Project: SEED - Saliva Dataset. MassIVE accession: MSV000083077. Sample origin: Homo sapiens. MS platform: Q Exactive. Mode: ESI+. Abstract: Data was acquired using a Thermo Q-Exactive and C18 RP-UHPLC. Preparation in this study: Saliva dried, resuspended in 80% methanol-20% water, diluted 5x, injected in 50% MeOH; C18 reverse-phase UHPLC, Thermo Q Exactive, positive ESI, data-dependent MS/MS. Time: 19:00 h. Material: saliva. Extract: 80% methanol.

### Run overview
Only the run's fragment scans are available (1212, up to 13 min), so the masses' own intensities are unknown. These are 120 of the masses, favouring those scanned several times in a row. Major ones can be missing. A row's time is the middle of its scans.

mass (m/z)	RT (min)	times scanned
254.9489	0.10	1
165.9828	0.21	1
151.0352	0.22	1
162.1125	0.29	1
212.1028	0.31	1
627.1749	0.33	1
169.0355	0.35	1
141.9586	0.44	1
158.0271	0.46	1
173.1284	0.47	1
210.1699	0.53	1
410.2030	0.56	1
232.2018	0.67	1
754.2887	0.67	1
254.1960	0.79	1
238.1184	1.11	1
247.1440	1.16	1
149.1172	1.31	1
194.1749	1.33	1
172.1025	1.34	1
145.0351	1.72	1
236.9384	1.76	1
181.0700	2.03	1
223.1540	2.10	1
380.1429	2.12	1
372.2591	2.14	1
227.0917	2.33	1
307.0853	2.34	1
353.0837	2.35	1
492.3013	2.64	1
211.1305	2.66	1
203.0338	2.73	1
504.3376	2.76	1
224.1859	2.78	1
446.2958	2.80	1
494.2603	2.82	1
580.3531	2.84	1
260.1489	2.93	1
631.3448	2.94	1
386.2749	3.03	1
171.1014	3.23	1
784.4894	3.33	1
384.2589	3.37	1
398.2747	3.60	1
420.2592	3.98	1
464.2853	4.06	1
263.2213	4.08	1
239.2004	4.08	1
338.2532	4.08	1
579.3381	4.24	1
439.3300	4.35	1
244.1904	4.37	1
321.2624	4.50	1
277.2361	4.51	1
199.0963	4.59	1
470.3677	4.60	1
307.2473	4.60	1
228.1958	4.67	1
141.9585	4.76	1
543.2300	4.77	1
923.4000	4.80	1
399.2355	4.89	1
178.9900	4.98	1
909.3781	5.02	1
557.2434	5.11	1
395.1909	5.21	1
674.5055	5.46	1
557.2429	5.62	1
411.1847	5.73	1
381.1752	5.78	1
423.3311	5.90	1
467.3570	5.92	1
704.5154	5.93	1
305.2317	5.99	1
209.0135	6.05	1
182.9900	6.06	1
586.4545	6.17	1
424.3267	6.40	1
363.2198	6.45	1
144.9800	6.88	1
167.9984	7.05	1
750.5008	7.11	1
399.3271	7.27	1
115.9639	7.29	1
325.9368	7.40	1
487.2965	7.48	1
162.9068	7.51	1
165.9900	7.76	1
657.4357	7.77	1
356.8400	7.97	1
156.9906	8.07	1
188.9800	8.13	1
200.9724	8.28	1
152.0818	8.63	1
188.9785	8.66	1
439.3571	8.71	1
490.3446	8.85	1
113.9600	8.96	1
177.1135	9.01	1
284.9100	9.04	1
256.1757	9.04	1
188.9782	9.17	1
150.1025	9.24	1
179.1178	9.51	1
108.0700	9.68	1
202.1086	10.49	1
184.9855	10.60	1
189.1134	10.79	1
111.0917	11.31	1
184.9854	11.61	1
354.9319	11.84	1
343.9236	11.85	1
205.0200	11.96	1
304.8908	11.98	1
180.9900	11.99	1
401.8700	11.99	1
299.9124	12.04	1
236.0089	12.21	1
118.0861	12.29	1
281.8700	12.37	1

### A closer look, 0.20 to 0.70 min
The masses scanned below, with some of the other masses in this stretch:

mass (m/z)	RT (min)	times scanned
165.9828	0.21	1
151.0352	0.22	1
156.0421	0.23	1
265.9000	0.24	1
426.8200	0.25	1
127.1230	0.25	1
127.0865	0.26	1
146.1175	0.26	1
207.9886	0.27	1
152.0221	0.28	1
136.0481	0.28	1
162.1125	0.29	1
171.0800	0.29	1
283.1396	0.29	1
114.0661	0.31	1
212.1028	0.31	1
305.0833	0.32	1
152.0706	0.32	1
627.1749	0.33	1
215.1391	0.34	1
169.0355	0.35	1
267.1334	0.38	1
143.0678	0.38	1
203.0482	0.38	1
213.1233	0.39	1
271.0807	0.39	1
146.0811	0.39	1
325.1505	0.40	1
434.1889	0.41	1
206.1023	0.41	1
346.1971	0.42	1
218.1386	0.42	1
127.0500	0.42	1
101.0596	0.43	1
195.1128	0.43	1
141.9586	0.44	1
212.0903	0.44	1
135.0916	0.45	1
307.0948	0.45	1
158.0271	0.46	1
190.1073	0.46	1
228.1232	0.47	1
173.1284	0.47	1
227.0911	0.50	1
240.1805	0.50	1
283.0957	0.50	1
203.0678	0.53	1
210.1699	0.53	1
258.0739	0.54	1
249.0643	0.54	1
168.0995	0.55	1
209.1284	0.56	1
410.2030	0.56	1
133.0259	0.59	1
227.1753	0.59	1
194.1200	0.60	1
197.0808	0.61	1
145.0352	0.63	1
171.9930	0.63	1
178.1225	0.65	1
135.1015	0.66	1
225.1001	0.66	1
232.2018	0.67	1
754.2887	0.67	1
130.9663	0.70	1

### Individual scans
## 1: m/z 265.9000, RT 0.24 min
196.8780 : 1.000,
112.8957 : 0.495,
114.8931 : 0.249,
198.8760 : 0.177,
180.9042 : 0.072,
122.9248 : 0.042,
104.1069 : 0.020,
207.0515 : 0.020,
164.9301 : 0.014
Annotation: Likely inorganic or metal-containing ion.

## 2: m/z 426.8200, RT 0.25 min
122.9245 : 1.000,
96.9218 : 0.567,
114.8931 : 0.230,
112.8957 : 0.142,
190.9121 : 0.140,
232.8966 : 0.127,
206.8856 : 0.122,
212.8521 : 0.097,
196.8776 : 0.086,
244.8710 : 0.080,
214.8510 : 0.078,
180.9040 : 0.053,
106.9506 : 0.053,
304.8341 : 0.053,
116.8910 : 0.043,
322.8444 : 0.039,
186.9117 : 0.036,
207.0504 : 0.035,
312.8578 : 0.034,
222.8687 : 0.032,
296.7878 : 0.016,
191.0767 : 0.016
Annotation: Likely inorganic or metal-containing ion.

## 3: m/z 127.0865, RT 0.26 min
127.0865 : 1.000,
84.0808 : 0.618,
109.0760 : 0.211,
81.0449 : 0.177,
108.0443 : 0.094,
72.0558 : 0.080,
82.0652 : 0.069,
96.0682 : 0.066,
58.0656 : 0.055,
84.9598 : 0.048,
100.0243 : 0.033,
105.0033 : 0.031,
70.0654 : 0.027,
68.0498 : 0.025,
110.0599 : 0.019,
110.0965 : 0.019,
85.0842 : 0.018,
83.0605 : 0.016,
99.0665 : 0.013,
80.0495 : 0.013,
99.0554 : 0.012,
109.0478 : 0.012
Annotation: C6H11N2O+; most likely C6H10N2O as [M+H]+. No structure assigned.
Annotated peaks:
- 58.0656: C3H8N+
- 70.0654: C4H8N+
- 81.0449: C4H5N2+
- 82.0652: C5H8N+
- 84.0808: C5H10N+
- 109.0760: C6H9N2+
- 127.0865: C6H11N2O+ (precursor)

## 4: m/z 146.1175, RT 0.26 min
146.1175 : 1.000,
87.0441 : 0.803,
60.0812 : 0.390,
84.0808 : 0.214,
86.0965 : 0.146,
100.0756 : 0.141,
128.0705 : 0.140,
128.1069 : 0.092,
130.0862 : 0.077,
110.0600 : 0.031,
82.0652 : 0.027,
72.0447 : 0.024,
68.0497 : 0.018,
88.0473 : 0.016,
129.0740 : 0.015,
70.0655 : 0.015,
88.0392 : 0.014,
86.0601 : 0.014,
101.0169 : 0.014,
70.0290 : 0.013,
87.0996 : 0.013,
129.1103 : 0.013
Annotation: The ion is C7H16NO2+.
Annotated peaks:
- 60.0812: C3H10N+
- 84.0808: C5H10N+
- 86.0965: C5H12N+
- 87.0441: C4H7O2+
- 100.0756: C5H10NO+
- 128.1069: C7H14NO+
- 130.0862: C6H12NO2+
- 146.1175: C7H16NO2+ (precursor)

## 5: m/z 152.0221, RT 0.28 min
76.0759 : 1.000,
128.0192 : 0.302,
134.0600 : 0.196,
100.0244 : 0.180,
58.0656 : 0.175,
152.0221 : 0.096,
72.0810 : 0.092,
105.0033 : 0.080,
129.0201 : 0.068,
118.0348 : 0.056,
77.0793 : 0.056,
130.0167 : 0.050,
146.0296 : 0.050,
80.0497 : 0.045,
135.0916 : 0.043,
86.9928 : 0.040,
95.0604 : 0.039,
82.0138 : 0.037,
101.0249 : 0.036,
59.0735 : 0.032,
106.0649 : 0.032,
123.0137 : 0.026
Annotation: The ion is C4H7KN3O+. This ion alone may not settle the call. Some main peaks are unassigned, so the spectrum may be mixed.

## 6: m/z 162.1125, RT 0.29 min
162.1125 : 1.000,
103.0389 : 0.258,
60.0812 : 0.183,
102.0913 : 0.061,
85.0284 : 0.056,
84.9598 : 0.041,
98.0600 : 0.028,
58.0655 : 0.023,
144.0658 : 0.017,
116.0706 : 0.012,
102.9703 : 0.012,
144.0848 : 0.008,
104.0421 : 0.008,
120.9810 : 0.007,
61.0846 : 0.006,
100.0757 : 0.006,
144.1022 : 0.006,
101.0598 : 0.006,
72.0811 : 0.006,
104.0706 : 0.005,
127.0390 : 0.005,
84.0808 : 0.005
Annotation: The ion is C7H16NO3+.
Annotated peaks:
- 58.0655: C3H8N+
- 60.0812: C3H10N+
- 85.0284: C4H5O2+
- 98.0600: C5H8NO+
- 102.0913: C5H12NO+
- 103.0389: C4H7O3+
- 116.0706: C5H10NO2+
- 162.1125: C7H16NO3+ (precursor)

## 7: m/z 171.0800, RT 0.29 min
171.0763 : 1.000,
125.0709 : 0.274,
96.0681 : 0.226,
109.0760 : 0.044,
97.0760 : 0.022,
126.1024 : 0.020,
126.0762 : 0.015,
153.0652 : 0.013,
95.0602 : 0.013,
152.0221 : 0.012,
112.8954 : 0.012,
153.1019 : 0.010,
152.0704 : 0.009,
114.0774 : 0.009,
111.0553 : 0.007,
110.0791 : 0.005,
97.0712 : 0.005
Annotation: No formula scored well. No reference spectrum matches.

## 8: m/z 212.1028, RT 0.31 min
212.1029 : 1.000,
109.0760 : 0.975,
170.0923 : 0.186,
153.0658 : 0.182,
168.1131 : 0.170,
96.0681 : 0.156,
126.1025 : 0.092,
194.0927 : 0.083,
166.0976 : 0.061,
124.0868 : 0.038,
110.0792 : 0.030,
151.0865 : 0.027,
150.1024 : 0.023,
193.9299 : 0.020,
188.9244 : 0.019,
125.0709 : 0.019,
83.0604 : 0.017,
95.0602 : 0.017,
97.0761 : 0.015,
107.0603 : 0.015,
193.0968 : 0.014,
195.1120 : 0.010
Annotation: Likely N-Acetyl-3-methylhistidine, CC(=O)NC(Cc1cncn1C)C(=O)O (C9H13N3O3, [M+H]+). Class: Carboxylic acids and derivatives.
Chance of each structure for C9H13N3O3 [M+H]+:
- N-Acetyl-3-methylhistidine, CC(=O)NC(Cc1cncn1C)C(=O)O: 0.71
- N-Acetyl-1-methyl-histidine, CC(=O)NC(Cc1cn(C)cn1)C(=O)O: 0.07
- other: 0.22
Annotated peaks:
- 109.0760: C6H9N2+
- 126.1025: C6H12N3+
- 153.0658: C7H9N2O2+ from *C(Cc1cncn1C)C(=O)O
- 166.0976: C8H12N3O+
- 168.1131: C8H14N3O+
- 170.0923: C7H12N3O2+
- 194.0927: C9H12N3O2+
- 212.1029: C9H14N3O3+ (precursor)

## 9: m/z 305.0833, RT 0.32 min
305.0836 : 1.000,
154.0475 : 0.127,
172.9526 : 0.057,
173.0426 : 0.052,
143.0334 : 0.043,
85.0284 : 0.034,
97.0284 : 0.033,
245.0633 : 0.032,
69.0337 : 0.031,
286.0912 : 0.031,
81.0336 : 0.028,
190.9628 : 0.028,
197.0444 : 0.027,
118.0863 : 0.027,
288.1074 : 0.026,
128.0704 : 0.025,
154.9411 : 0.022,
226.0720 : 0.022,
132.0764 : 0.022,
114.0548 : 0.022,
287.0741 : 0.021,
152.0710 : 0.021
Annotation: Neutral losses: C2H4O2 to 245.0633. Low-mass fragments fit 97.0284 C5H5O2+, 85.0284 C4H5O2+, 81.0336 C5H5O+, 69.0337 C4H5O+. No formula scored well. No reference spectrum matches.

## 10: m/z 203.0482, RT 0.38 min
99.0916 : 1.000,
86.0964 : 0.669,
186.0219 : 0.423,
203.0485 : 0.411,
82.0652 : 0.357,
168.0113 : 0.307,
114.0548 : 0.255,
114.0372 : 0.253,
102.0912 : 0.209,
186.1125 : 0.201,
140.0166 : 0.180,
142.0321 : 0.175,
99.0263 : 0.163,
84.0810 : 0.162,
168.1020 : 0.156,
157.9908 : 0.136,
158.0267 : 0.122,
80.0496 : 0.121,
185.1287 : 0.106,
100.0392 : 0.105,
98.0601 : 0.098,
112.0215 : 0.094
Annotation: Neutral losses: NH3 to 186.0219, H2O + NH3 to 168.0113, CH3NO to 158.0267, C2H7N to 157.9908. Low-mass fragments fit 114.0548 C5H8NO2+, 100.0392 C4H6NO2+, 99.0916 C5H11N2+, 98.0601 C5H8NO+, 84.0810 C5H10N+, 82.0652 C5H8N+, 80.0496 C5H6N+. No formula scored well. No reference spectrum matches.

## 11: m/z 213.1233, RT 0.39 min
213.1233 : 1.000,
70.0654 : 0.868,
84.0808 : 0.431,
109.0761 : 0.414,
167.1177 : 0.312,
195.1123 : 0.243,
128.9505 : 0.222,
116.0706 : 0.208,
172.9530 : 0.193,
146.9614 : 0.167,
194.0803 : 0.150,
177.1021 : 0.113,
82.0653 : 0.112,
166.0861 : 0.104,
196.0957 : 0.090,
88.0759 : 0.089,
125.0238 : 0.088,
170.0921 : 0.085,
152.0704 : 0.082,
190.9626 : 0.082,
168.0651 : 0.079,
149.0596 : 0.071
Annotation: The ion is C10H17N2O3+. Class: Carboxylic acids and derivatives.
Annotated peaks:
- 70.0654: C4H8N+
- 82.0653: C5H8N+
- 84.0808: C5H10N+
- 88.0759: C4H10NO+
- 109.0761: C6H9N2+
- 116.0706: C5H10NO2+
- 125.0238: C6H5O3+
- 149.0596: C9H9O2+
- 152.0704: C8H10NO2+
- 166.0861: C9H12NO2+
- 167.1177: C9H15N2O+
- 168.0651: C8H10NO3+
- 177.1021: C10H13N2O+
- 195.1123: C10H15N2O2+
- 213.1233: C10H17N2O3+ (precursor)

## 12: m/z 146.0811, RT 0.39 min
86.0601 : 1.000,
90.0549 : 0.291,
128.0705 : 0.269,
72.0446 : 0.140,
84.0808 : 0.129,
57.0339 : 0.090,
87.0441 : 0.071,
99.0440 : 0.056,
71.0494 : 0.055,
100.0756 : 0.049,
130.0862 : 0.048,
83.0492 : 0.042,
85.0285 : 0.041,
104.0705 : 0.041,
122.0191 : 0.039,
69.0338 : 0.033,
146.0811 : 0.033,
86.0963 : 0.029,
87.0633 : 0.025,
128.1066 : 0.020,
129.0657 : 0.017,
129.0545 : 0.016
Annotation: The ion is C6H12NO3+. This scan alone may not settle the call.
Annotated peaks:
- 57.0339: C3H5O+
- 71.0494: C4H7O+
- 72.0446: C3H6NO+
- 83.0492: C5H7O+
- 84.0808: C5H10N+
- 85.0285: C4H5O2+
- 86.0601: C4H8NO+
- 87.0441: C4H7O2+
- 90.0549: C3H8NO2+
- 99.0440: C5H7O2+
- 100.0756: C5H10NO+
- 104.0705: C4H10NO2+
- 128.0705: C6H10NO2+
- 146.0811: C6H12NO3+ (precursor)

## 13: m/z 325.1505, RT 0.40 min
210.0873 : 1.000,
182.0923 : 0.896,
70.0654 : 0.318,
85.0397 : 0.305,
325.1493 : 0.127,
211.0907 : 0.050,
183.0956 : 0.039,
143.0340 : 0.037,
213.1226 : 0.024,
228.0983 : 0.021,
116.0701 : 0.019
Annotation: Ion formula probably C14H21N4O5+.
Annotated peaks:
- 70.0654: C4H8N+
- 85.0397: C3H5N2O+
- 182.0923: C8H12N3O2+
- 210.0873: C9H12N3O3+
- 325.1493: C14H21N4O5+ (precursor)

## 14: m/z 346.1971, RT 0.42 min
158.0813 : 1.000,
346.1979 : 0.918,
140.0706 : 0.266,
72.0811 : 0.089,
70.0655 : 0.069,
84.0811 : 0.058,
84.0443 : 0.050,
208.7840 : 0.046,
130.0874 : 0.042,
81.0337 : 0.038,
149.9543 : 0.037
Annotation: C15H28N3O6+; most likely C15H27N3O6 as [M+H]+. No structure assigned.
Chance of each structure for C15H27N3O6 [M+H]+:
- O=C(O)CCC(=O)NCCCCNCCCNC(=O)CCC(=O)O (in silico): 0.14
- CC(=O)NC(CCCCNCCCNC(=O)CCC(=O)O)C(=O)O (in silico): 0.03
- other: 0.83
Annotated peaks:
- 70.0655: C4H8N+
- 72.0811: C4H10N+
- 84.0443: C4H6NO+
- 84.0811: C5H10N+
- 140.0706: C7H10NO2+
- 158.0813: C7H12NO3+
- 346.1979: C15H28N3O6+ (precursor)

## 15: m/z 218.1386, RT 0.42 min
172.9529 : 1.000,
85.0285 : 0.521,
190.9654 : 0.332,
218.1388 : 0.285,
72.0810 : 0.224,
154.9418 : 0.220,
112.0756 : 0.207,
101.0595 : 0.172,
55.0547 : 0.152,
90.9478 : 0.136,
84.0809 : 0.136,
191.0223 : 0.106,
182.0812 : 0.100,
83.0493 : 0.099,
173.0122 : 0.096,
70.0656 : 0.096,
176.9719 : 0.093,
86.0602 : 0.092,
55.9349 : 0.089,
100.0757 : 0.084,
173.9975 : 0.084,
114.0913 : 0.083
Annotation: Ion formula probably C10H20NO4+.

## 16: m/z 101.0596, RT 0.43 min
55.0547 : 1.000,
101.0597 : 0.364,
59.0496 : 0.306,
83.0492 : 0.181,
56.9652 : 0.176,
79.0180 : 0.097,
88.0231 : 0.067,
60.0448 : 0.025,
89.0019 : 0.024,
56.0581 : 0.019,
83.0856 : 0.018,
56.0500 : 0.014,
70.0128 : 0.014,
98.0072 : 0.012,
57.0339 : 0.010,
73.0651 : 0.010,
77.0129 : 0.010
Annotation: C5H9O2+; most likely C5H8O2 as [M+H]+. No structure assigned.
Chance of each structure for C5H8O2 [M+H]+:
- 5-valerolactone, O=C1CCCCO1: 0.23
- 4-pentenoic acid, C=CCCC(=O)O: 0.05
- Gamma-Valerolactone, CC1CCC(=O)O1: 0.05
- Glutaraldehyde, O=CCCCC=O: 0.03
- other: 0.64
Annotated peaks:
- 55.0547: C4H7+
- 59.0496: C3H7O+
- 83.0492: C5H7O+
- 101.0597: C5H9O2+ (precursor)

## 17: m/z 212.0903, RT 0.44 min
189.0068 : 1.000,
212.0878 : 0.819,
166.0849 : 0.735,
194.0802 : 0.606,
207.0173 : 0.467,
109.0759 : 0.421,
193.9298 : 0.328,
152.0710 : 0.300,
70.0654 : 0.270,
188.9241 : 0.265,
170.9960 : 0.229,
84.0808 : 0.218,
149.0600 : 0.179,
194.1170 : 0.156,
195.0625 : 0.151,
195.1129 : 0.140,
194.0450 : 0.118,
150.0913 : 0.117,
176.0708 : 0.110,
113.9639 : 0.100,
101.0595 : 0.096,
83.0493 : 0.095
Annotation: Neutral losses: H2O to 194.0802, CH2O2 to 166.0849. Low-mass fragments fit 152.0710 C8H10NO2+, 150.0913 C9H12NO+, 109.0759 C6H9N2+, 101.0595 C5H9O2+, 84.0808 C5H10N+, 83.0493 C5H7O+, 70.0654 C4H8N+. No formula scored well. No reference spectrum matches.

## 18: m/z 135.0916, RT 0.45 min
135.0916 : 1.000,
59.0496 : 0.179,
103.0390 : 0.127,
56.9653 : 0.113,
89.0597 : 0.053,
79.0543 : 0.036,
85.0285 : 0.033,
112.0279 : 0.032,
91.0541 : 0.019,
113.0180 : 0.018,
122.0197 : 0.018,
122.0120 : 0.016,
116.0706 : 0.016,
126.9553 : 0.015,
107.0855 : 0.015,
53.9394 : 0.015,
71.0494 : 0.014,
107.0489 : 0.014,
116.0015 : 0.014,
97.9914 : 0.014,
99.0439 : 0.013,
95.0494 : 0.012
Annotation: Ion formula probably C8H11N2+.

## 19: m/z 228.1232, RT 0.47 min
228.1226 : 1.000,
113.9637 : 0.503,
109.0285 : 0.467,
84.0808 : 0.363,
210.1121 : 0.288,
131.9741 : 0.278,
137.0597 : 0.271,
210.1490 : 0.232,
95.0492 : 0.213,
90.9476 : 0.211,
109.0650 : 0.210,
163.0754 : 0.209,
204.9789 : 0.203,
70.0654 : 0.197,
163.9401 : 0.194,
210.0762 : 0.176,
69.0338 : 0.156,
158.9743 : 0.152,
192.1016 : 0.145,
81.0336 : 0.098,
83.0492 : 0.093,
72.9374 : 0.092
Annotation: Ion formula probably C11H18NO4+.
Annotated peaks:
- 69.0338: C4H5O+
- 70.0654: C4H8N+
- 81.0336: C5H5O+
- 83.0492: C5H7O+
- 84.0808: C5H10N+
- 95.0492: C6H7O+
- 109.0285: C6H5O2+
- 109.0650: C7H9O+
- 137.0597: C8H9O2+
- 163.0754: C10H11O2+
- 192.1016: C11H14NO2+
- 210.1121: C11H16NO3+
- 228.1226: C11H18NO4+ (precursor)

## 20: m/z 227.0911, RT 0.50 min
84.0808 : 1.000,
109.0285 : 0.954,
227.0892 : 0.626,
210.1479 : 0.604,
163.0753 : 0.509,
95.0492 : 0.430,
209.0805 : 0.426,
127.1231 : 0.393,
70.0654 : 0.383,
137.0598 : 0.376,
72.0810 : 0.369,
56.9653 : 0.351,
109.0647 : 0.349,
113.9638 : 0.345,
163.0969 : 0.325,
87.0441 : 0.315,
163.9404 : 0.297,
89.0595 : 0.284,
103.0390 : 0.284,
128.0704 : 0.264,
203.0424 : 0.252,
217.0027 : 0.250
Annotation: Neutral losses: H2O to 209.0805, CH2O2 + H2O to 163.0753, C5H8O4 to 95.0492. Low-mass fragments fit 163.0969 C7H15O4+, 137.0598 C8H9O2+, 109.0647 C7H9O+, 109.0285 C6H5O2+, 103.0390 C4H7O3+, 95.0492 C6H7O+, 89.0595 C4H9O2+, 87.0441 C4H7O2+, 84.0808 C5H10N+, 72.0810 C4H10N+, 70.0654 C4H8N+. No formula scored well. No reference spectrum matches.

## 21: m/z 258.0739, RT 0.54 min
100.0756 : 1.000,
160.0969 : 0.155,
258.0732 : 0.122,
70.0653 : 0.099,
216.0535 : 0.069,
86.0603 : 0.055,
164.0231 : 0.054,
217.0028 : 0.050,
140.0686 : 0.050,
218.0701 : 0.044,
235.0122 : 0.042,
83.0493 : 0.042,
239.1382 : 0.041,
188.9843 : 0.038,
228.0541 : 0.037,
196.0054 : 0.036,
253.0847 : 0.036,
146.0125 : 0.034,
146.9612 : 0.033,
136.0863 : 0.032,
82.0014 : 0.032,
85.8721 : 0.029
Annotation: Ion formula probably C9H17KNO5+. This ion alone may not settle the call.
Annotated peaks:
- 70.0653: C4H8N+
- 83.0493: C5H7O+
- 86.0603: C4H8NO+
- 100.0756: C5H10NO+
- 160.0969: C7H14NO3+
- 258.0732: C9H17KNO5+ (precursor)

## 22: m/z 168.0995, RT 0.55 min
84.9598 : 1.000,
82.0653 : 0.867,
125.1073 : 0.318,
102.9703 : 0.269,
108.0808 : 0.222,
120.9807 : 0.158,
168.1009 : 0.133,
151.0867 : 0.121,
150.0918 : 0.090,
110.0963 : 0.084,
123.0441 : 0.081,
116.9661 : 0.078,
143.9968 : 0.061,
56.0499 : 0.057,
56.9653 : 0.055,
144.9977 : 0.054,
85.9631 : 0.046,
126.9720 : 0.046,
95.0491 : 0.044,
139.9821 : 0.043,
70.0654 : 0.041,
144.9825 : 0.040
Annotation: The ion is C7H15NNaO2+. This ion alone may not settle the call. Some main peaks are unassigned, so the spectrum may be mixed.

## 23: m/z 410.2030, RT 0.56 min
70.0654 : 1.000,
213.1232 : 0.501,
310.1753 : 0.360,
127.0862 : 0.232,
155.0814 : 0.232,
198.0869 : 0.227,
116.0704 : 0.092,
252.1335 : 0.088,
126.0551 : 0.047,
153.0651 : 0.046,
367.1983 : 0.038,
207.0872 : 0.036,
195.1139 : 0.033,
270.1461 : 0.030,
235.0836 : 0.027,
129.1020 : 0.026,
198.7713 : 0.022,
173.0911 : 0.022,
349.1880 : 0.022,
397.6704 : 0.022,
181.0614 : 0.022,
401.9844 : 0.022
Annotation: Low-mass fragments fit 155.0814 C7H11N2O2+, 127.0862 C6H11N2O+, 116.0704 C5H10NO2+, 70.0654 C4H8N+. Formula candidates: C18H28N5O6+ 0.16. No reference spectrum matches.

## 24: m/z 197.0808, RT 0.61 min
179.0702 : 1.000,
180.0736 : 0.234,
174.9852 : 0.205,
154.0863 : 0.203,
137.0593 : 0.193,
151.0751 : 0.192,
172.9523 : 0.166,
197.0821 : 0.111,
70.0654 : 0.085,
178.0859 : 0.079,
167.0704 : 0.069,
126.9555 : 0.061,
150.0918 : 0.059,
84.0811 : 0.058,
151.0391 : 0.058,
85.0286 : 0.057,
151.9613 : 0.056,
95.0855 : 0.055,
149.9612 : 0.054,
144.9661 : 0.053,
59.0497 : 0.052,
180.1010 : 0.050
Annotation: C10H13O4+; most likely C10H12O4 as [M+H]+. No structure assigned.
Chance of each structure for C10H12O4 [M+H]+:
- Xanthoxylin, COc1cc(O)c(C(C)=O)c(OC)c1: 0.21
- 2,7-dimethyl-2,3,7,8-tetrahydropyrano[4,3-b]pyran-4,5-dione, CC1CC2=C(C(=O)CC(C)O2)C(=O)O1: 0.05
- other: 0.74
Annotated peaks:
- 59.0497: C3H7O+
- 85.0286: C4H5O2+
- 95.0855: C7H11+
- 137.0593: C8H9O2+
- 151.0391: C8H7O3+
- 151.0751: C9H11O2+
- 167.0704: C9H11O3+
- 179.0702: C10H11O3+
- 197.0821: C10H13O4+ (precursor)

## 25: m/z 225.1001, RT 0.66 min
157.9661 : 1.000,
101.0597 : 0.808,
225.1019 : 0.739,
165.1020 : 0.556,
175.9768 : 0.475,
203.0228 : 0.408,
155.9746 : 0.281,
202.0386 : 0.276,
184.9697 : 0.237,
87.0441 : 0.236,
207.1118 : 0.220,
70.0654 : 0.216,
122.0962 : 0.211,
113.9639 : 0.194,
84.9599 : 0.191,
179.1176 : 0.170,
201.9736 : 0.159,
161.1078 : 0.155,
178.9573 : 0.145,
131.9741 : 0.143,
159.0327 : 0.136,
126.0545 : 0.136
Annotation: Ion formula probably C9H18KN2O2+. This ion alone may not settle the call.

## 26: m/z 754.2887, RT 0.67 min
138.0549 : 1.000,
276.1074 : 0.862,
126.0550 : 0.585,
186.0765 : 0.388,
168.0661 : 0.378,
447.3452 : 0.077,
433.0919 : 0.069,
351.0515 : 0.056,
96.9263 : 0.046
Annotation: [M+H-H2O]+ of C30H49N3O20; a weak lead is CC(=O)NC1C(OC2C(CO)OC(O)C(NC(C)=O)C2OC(C)C(=O)O)OC(CO)C(OC2OC(CO)C(O)C(OC(C)C(=O)O)C2NC(C)=O)C1O or something close to it. Class: Organooxygen compounds.
Chance of each structure for C30H49N3O20 [M+H-H2O]+:
- CC(=O)NC1C(OC2C(CO)OC(O)C(NC(C)=O)C2OC(C)C(=O)O)OC(CO)C(OC2OC(CO)C(O)C(OC(C)C(=O)O)C2NC(C)=O)C1O: 0.23
- other: 0.77
Annotated peaks:
- 126.0550: C6H8NO2+
- 138.0549: C7H8NO2+
- 168.0661: C8H10NO3+
- 186.0765: C8H12NO4+
- 276.1074: C11H18NO7+
- 351.0515: C7H15N2O14+

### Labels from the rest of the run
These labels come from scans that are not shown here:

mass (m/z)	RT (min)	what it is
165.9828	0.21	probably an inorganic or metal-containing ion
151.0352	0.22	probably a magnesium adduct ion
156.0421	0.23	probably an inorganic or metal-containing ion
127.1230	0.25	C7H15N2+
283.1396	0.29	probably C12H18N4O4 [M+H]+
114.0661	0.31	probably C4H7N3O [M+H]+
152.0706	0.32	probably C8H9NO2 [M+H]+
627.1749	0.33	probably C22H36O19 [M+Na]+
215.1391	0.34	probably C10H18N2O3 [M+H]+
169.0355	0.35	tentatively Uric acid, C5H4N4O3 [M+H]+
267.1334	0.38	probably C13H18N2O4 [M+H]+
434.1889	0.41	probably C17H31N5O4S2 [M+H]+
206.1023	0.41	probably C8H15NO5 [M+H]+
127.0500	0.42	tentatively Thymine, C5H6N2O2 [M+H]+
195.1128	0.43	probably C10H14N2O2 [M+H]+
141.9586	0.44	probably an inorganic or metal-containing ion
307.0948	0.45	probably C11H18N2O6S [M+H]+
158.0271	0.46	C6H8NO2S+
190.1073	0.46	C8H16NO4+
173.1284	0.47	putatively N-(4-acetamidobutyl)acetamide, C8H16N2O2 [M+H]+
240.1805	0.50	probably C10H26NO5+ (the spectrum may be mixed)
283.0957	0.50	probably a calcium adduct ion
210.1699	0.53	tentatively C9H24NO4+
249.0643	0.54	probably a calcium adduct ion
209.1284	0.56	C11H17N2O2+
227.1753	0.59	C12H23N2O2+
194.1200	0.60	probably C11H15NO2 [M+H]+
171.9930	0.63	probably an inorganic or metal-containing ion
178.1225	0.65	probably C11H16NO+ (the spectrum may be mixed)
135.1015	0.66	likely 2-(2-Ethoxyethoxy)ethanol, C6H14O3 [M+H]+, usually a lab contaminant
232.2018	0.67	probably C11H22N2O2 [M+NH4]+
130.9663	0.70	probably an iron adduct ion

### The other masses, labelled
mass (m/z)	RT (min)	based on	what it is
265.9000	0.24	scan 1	probably an inorganic or metal-containing ion
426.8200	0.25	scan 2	probably an inorganic or metal-containing ion
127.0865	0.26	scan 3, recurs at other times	probably C6H10N2O [M+H]+ (perhaps background, or a peak's tail)
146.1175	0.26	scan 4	C7H16NO2+
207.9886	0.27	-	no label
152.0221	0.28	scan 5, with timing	probably [M+K]+ of the molecule that gives 114.0661 (C4H7N3O)
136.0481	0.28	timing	probably [M+Na]+ of the molecule that gives 114.0661 (C4H7N3O)
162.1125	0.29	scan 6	C7H16NO3+
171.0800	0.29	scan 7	no label
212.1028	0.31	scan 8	likely N-Acetyl-3-methylhistidine, C9H13N3O3 [M+H]+
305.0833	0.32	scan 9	no label
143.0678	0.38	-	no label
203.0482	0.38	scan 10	no label
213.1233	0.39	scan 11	C10H17N2O3+
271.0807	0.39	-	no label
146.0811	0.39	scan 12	probably C6H12NO3+
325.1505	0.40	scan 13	tentatively C14H21N4O5+
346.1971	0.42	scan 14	probably C15H27N3O6 [M+H]+
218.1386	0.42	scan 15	tentatively C10H20NO4+
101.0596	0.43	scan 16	probably C5H8O2 [M+H]+
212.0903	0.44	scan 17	no label
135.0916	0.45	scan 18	tentatively C8H11N2+
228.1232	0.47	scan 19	tentatively C11H18NO4+
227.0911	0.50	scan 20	no label
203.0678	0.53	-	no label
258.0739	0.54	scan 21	tentatively C9H17KNO5+
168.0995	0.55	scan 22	probably C7H15NNaO2+ (the spectrum may be mixed)
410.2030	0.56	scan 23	no label
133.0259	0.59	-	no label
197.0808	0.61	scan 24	probably C10H12O4 [M+H]+
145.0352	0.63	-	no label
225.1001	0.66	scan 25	tentatively C9H18KN2O2+
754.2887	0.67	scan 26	tentatively CC(=O)NC1C(OC2C(CO)OC(O)C(NC(C)=O)C2OC(C)C(=O)O)OC(CO)C(OC2OC(CO)C(O)C(OC(C)C(=O)O)C2NC(C)=O)C1O or an isomer, C30H49N3O20 [M+H-H2O]+

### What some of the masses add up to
- At 0.31 min, 3 masses probably come from one molecule, C4H7N3O: 114.0661 [M+H]+, 136.0481 [M+Na]+ and 152.0221 [M+K]+.